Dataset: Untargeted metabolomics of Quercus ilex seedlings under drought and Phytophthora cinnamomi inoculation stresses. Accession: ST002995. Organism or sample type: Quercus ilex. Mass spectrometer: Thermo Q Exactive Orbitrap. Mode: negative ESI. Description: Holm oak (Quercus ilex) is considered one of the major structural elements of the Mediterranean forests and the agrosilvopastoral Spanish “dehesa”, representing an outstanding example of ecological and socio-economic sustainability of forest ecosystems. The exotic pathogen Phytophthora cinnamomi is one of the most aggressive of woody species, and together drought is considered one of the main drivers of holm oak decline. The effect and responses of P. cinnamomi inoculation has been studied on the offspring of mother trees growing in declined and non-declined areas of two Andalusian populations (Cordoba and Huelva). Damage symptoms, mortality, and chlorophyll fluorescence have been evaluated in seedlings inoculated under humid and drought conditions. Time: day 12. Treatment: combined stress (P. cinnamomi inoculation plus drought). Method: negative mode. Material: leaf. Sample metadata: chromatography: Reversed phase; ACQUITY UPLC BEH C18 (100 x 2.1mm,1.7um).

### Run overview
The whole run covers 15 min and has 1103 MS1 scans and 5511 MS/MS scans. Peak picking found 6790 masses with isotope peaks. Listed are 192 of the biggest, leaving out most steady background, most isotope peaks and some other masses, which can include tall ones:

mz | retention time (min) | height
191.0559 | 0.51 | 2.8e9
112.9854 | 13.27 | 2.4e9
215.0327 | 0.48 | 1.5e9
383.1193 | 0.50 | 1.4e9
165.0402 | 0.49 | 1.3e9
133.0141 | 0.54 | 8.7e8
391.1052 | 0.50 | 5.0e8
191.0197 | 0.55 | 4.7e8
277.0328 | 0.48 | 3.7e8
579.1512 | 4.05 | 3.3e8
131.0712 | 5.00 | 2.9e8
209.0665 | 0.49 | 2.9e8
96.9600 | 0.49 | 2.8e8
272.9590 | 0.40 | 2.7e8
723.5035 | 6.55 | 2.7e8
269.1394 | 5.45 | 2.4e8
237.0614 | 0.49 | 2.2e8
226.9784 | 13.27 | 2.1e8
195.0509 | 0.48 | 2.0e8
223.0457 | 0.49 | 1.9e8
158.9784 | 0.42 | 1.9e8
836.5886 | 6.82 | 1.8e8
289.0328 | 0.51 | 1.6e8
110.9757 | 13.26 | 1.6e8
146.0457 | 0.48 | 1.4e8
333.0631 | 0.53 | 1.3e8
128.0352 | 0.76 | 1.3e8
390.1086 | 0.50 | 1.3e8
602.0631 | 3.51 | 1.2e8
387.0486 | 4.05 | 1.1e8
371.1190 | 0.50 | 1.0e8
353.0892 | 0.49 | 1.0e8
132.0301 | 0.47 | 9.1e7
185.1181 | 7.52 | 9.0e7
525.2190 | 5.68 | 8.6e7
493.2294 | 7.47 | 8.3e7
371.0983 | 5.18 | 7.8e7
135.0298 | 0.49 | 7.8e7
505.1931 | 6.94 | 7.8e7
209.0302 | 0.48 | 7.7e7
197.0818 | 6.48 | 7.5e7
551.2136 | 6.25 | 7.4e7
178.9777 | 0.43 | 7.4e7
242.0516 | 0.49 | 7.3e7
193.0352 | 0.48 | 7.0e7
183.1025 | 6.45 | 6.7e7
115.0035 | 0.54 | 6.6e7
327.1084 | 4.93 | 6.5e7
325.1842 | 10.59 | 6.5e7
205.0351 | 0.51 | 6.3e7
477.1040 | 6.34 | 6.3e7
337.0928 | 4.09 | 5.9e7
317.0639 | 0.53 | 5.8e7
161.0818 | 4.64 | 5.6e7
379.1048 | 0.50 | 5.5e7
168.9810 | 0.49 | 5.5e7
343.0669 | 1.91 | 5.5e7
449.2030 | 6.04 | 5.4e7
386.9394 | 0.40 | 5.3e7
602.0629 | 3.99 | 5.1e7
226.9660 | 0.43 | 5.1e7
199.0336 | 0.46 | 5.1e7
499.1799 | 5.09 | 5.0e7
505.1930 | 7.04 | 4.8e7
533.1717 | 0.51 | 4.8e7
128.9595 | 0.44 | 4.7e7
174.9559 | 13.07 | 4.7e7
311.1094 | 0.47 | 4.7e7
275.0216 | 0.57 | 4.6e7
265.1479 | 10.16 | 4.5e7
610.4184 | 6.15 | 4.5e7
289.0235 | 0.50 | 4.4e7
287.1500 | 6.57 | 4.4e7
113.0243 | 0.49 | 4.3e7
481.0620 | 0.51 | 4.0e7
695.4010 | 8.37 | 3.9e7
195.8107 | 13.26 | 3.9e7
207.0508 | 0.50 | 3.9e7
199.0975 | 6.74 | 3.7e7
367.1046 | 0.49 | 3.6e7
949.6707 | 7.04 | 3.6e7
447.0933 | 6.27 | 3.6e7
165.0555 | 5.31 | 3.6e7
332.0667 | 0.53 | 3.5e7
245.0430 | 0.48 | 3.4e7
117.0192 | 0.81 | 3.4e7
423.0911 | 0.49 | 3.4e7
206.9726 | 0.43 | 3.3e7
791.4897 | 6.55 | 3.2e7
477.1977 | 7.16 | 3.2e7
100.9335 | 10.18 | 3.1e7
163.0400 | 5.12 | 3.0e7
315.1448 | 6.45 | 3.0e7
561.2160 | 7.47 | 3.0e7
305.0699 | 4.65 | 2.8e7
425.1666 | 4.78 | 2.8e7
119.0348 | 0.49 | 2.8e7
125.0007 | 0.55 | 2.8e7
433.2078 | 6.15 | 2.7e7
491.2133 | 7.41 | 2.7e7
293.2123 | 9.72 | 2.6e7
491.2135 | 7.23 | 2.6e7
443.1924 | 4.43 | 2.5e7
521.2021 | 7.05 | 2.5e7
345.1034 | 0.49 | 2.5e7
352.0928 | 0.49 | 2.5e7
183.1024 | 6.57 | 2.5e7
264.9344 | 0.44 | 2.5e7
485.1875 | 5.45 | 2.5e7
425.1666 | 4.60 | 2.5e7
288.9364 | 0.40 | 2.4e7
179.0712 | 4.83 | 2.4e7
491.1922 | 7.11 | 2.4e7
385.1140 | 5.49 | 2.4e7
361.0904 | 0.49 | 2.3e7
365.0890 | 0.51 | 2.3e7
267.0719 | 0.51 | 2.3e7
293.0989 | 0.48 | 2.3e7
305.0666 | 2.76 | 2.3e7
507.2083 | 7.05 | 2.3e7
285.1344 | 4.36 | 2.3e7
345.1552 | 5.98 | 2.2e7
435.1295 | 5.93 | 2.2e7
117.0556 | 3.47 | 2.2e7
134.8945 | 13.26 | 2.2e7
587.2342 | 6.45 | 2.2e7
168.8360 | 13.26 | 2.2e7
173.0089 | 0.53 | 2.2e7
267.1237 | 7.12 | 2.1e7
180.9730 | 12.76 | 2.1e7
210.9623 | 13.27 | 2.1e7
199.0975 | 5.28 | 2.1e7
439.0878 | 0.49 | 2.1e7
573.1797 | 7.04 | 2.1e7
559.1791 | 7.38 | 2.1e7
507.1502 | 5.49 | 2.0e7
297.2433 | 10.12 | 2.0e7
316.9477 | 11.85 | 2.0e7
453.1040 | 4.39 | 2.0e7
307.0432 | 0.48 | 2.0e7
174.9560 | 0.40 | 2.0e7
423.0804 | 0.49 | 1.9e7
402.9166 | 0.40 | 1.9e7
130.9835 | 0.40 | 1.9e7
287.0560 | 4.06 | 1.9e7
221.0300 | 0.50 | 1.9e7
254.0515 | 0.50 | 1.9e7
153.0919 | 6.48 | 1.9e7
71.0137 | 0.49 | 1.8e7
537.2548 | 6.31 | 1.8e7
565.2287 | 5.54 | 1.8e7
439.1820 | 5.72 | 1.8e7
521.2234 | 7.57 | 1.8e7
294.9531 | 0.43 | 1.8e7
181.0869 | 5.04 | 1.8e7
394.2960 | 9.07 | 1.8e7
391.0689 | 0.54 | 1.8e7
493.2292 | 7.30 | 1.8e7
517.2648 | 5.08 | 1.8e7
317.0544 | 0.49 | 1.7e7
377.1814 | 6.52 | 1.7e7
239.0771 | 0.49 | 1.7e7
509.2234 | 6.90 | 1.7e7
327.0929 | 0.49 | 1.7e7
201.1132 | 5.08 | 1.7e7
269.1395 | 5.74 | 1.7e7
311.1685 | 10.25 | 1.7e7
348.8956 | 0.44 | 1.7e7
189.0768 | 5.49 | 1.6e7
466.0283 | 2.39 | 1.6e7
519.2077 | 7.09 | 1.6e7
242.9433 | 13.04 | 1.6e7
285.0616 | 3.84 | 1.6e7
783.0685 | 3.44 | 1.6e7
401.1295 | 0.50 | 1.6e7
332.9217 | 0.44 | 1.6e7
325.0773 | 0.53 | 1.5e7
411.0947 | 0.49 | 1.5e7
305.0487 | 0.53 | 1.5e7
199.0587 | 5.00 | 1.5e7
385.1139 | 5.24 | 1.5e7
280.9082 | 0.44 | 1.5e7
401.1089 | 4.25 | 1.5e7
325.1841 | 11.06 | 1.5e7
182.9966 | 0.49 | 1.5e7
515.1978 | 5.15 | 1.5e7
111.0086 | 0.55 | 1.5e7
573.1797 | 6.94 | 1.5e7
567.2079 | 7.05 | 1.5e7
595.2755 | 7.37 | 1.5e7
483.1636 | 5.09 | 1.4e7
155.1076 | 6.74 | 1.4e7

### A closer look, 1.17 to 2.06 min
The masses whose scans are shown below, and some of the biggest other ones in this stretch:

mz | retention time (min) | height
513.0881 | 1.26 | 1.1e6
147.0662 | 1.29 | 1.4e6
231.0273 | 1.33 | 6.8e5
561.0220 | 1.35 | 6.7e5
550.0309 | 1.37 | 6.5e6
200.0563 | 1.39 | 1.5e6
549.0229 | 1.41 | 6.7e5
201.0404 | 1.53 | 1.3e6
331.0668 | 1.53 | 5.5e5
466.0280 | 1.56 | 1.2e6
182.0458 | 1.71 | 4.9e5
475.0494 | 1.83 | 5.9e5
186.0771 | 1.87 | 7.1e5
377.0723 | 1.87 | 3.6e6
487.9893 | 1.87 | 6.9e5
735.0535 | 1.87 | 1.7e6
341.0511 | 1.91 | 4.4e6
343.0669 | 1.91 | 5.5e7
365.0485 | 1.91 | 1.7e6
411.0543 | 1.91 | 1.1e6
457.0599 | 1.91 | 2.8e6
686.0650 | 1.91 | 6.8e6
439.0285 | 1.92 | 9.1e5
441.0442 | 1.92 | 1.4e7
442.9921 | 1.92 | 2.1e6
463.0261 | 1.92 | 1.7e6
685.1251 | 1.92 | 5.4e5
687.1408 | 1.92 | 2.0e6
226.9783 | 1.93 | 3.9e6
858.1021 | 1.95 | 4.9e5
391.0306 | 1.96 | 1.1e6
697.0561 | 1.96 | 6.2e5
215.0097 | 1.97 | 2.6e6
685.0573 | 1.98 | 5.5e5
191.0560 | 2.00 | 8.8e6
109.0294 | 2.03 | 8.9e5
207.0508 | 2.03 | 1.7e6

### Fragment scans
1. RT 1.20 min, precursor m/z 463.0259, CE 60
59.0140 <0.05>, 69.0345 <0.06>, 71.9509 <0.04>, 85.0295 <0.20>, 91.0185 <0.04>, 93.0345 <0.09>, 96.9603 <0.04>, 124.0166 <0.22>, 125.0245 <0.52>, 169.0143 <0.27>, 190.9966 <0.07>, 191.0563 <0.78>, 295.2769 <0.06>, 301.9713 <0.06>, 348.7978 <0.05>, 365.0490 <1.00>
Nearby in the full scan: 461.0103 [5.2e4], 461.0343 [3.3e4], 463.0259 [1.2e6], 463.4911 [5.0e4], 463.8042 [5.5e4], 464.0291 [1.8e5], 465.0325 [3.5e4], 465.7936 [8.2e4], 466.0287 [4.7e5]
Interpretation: Losses from the precursor: H3PO4 to 365.0490. Small ions: 125.0245 C6H5O3-, 93.0345 C6H5O-, 85.0295 C4H5O2-, 69.0345 C4H5O-.

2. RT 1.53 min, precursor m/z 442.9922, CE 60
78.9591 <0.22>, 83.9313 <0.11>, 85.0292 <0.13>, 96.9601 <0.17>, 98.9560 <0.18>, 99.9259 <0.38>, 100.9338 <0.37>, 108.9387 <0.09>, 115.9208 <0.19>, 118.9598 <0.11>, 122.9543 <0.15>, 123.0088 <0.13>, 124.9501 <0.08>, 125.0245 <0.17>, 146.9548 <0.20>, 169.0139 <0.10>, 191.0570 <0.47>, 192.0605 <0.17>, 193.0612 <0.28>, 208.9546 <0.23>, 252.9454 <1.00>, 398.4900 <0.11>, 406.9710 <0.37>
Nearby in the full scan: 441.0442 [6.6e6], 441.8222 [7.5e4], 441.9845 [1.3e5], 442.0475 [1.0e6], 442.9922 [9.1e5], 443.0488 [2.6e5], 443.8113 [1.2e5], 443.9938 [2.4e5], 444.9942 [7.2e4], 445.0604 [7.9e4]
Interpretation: Likely inorganic or metal-containing ion.

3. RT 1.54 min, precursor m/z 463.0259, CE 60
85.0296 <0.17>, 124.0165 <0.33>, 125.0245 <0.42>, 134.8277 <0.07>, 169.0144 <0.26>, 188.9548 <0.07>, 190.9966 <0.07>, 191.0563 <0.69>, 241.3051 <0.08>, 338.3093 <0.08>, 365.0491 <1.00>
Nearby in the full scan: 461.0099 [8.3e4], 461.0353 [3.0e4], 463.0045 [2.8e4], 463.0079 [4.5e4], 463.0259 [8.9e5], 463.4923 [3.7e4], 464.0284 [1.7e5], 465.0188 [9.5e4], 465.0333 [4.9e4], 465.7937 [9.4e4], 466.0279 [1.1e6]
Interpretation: Fragment formulas: 365.0491 C9H18O13P-, 191.0563 C7H11O6-, 190.9966 C2H8O8P-, 169.0144 C7H5O5-, 125.0245 C6H5O3-, 85.0296 C4H5O2-. Formula C9H22O17P2 ([M-H]-), rings plus double bonds: 0. No structure assigned.

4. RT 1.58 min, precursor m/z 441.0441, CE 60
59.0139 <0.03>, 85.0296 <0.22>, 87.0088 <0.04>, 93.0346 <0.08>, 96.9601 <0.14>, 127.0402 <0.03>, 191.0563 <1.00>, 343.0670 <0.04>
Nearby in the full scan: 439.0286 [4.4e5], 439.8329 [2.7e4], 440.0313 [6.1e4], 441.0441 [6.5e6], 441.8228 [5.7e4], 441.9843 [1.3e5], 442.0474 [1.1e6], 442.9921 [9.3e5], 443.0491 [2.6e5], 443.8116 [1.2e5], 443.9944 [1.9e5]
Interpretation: Ranked ion formulas (unconfirmed): C14H18O14P- 0.89; C17H19N2O6P2S- 0.10. Top candidate: [M-H]- of C14H19O14P. If C14H18O14P-: peaks explained: 343.0670 C14H15O10-, 191.0563 C7H11O6-, 93.0346 C6H5O-, 85.0296 C4H5O2-.

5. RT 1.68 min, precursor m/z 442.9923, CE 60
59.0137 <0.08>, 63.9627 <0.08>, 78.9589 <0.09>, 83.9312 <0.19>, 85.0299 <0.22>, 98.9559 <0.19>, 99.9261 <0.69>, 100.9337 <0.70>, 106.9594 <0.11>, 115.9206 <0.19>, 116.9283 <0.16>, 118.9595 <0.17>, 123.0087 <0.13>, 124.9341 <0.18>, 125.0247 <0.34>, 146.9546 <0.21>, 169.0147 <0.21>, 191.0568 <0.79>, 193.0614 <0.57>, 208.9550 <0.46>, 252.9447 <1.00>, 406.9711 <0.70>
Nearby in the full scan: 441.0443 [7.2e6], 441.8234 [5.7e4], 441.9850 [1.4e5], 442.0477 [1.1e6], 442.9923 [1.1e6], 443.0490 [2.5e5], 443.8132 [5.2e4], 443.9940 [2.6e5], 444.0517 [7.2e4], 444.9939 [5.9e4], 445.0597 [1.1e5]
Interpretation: Likely inorganic or metal-containing ion.

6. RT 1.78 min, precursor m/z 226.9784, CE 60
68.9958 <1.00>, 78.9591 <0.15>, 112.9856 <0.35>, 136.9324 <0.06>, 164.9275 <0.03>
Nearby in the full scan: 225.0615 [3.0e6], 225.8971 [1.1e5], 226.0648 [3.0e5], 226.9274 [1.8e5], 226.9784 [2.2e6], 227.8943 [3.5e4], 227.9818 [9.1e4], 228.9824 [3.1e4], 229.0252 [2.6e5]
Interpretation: The ion is C4HF6O4-. Likely class: Carboxylic acids and derivatives.

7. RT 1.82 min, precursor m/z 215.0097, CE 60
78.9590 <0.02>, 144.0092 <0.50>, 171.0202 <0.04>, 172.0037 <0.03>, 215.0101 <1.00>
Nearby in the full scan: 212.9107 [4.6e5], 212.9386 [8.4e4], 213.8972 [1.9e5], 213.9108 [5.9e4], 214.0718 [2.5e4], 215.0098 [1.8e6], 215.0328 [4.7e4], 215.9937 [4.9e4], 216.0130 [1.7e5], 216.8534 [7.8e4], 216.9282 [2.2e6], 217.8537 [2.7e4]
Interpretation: C10H3N2O4-; most likely C10H4N2O4 as [M-H]-. No structure assigned.
Chance of each structure for C10H4N2O4 [M-H]-: pyrrolo[3,4-f]isoindole-1,3,5,7-tetrone, O=c1[nH]c(=O)c2cc3c(=O)[nH]c(=O)c3cc12 (0.49); pyrrolo[3,4-e]isoindole-1,3,6,8-tetrone, O=c1[nH]c(=O)c2c1ccc1c(=O)[nH]c(=O)c12 (0.11); 3,5-diiminofuro[3,4-f][2]benzofuran-1,7-dione, N=c1oc(=O)c2cc3c(=O)oc(=N)c3cc12 (0.04); not listed (0.36)

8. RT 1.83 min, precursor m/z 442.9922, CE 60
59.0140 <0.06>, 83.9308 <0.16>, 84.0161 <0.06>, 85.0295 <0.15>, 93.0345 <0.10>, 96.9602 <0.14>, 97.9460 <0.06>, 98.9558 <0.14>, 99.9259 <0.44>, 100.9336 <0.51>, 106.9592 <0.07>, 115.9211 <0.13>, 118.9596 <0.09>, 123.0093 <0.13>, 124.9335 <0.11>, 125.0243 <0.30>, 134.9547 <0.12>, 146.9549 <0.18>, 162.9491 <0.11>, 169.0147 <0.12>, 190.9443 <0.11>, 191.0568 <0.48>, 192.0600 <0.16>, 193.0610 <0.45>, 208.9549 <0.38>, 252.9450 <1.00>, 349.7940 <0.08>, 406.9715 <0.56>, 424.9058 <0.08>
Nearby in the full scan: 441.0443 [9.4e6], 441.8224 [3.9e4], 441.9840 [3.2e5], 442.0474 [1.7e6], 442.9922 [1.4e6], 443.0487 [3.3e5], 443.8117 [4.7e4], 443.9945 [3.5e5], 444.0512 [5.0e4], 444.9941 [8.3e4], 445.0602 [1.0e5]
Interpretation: Likely inorganic or metal-containing ion.

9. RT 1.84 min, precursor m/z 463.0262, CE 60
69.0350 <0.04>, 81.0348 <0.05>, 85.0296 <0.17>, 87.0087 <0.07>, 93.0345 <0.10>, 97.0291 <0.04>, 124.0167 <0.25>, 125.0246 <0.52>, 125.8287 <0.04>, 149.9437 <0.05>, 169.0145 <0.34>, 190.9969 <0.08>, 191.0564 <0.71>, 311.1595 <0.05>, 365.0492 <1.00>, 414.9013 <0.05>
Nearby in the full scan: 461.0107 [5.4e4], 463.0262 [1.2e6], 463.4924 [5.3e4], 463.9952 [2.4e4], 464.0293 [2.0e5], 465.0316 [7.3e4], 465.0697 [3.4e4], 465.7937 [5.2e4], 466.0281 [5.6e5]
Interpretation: Ranked ion formulas (unconfirmed): C9H21O17P2- 0.90. Top candidate: [M-H]- of C9H22O17P2. If C9H21O17P2-: fragment formulas: 365.0492 C9H18O13P-, 191.0564 C7H11O6-. Losses from the precursor: H3PO4 to 365.0492.

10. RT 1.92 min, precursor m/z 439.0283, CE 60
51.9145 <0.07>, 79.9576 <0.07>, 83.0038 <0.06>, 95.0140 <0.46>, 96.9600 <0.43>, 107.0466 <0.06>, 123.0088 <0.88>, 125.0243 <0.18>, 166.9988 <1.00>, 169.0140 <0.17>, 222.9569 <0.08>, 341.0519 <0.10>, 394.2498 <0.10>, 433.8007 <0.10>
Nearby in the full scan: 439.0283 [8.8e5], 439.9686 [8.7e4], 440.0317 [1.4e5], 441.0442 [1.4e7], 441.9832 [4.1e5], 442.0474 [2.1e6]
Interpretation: Small ions: 125.0243 C6H5O3-, 95.0140 C5H3O2-.

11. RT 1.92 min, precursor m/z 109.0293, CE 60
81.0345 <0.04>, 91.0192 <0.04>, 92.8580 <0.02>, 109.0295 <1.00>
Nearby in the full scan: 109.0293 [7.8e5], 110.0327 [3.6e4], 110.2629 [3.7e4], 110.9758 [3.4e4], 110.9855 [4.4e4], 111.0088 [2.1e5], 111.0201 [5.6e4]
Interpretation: C6H5O2-; most likely C6H6O2 as [M-H]-. No structure assigned.
Chance of each structure for C6H6O2 [M-H]-: Hydroquinone, Oc1ccc(O)cc1 (0.36); 2,4-Hexadienedial, O=CC=CC=CC=O (0.04); Catechol, Oc1ccccc1O (0.04); not listed (0.56)

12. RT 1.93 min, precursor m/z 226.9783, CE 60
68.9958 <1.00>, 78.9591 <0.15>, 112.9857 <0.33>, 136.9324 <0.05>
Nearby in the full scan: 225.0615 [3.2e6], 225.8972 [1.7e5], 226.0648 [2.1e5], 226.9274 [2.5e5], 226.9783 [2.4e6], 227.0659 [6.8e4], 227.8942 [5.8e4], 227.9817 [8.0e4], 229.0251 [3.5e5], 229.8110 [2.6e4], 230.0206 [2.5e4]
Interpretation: Fragments: 112.9857 C2F3O2-, 68.9958 CF3-. The ion is C4HF6O4-.

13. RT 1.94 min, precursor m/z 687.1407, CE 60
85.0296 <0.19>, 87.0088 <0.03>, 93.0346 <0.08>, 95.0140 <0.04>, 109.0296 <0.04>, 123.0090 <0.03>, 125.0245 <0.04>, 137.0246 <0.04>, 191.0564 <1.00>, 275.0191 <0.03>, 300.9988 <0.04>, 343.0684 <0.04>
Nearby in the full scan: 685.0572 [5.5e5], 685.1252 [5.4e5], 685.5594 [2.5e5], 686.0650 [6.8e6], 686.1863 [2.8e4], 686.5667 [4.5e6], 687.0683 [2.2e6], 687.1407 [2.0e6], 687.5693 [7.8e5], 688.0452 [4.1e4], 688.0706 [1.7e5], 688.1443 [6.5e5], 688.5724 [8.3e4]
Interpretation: Assigned ions: 191.0564 C7H11O6-, 125.0245 C6H5O3-, 93.0346 C6H5O-, 85.0296 C4H5O2-. Tentative composition C28H31O20-. The spectrum may be mixed.
Chance of each structure for C14H16O10 [2M-H]-: Theogallin, O=C(OC1CC(O)(C(=O)O)CC(O)C1O)c1cc(O)c(O)c(O)c1 (0.25); O=C(OC1(C(=O)O)CC(O)C(O)C(O)C1)c1cc(O)c(O)c(O)c1 (0.05); not listed (0.70)

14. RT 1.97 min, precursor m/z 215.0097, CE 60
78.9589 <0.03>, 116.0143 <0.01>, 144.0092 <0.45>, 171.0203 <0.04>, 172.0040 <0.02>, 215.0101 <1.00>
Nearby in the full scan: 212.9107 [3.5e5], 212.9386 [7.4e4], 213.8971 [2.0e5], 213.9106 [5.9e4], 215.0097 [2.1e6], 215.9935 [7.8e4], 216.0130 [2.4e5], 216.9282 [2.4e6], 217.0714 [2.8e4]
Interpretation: C10H3N2O4-; most likely C10H4N2O4 as [M-H]-. No structure assigned.
Chance of each structure for C10H4N2O4 [M-H]-: pyrrolo[3,4-f]isoindole-1,3,5,7-tetrone, O=c1[nH]c(=O)c2cc3c(=O)[nH]c(=O)c3cc12 (0.49); pyrrolo[3,4-e]isoindole-1,3,6,8-tetrone, O=c1[nH]c(=O)c2c1ccc1c(=O)[nH]c(=O)c12 (0.11); 3,5-diiminofuro[3,4-f][2]benzofuran-1,7-dione, N=c1oc(=O)c2cc3c(=O)oc(=N)c3cc12 (0.04); not listed (0.36)

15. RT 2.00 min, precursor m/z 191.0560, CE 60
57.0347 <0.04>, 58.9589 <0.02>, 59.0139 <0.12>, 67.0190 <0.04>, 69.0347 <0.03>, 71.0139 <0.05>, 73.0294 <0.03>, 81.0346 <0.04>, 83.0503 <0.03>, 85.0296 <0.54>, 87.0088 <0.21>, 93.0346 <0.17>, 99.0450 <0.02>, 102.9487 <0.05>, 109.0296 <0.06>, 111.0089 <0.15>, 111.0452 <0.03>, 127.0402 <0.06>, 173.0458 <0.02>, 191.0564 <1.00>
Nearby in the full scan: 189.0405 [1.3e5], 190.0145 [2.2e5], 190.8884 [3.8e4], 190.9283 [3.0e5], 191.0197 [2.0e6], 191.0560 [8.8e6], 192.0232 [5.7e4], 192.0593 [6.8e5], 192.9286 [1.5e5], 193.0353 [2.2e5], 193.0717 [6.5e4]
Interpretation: Fragments: 93.0346 C6H5O-, 87.0088 C3H3O3-, 85.0296 C4H5O2-, 59.0139 C2H3O2-. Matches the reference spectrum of Quinic acid. Formula C7H12O6, ion [M-H]-, structure OC1CC(O)(C(=O)O)CC(O)C1O.

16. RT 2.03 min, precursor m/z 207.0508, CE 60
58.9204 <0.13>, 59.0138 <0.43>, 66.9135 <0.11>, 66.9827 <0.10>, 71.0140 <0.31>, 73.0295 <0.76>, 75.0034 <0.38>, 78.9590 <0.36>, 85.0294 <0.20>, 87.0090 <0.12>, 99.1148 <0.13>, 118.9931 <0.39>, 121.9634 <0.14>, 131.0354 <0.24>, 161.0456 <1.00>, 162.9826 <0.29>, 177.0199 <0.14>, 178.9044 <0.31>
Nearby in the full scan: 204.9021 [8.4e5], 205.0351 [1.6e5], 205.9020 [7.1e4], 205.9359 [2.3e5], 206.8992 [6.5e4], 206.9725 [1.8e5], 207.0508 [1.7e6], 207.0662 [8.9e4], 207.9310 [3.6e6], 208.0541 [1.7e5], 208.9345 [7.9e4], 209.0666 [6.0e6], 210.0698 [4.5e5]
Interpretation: Peaks explained: 161.0456 C6H9O5-, 73.0295 C3H5O2-. The ion is C7H11O7-.

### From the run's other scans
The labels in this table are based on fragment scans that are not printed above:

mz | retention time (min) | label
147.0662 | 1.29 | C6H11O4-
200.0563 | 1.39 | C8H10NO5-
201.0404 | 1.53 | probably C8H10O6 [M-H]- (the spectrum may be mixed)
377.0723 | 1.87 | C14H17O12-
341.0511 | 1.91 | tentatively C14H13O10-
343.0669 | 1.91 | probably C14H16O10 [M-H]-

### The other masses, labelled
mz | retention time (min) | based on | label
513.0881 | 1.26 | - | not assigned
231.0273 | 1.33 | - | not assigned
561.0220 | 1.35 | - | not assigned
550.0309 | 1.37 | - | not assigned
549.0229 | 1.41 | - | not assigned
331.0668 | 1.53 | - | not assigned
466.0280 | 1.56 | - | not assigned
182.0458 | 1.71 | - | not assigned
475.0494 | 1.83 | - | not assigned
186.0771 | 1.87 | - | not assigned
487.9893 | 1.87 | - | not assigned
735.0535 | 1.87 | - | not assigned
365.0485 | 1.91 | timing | probably [M+Na-2H]- of the molecule that gives 343.0669 (C14H16O10)
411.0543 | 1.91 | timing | probably [M-H+HCOONa]- of the molecule that gives 343.0669 (C14H16O10)
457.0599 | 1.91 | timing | probably [M+CF3COO]- of the molecule that gives 343.0669 (C14H16O10)
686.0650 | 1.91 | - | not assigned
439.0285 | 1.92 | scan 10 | not assigned
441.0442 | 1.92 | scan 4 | not assigned
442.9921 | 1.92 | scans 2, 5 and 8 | probably an inorganic or metal-containing ion
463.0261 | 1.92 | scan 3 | probably C9H22O17P2 [M-H]-
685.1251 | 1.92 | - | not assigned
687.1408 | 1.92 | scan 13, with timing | probably [2M-H]- of the molecule that gives 343.0669 (C14H16O10)
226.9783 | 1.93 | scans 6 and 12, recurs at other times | C4HF6O4- (perhaps background, or a peak's tail)
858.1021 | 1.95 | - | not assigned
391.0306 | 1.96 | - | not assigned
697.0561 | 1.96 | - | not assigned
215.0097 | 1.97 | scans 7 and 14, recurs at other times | probably C10H4N2O4 [M-H]- (perhaps background, or a peak's tail)
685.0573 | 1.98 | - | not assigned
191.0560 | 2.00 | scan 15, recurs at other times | putatively Quinic acid, C7H12O6 [M-H]- (perhaps background, or a peak's tail)
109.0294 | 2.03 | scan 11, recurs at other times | probably C6H6O2 [M-H]- (perhaps background, or a peak's tail)
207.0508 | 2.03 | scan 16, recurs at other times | C7H11O7- (perhaps background, or a peak's tail)

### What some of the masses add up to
- At 1.91 min, 5 masses probably come from one molecule, C14H16O10: 343.0669 [M-H]-, 365.0485 [M+Na-2H]-, 411.0543 [M-H+HCOONa]-, 457.0599 [M+CF3COO]- and 687.1408 [2M-H]-.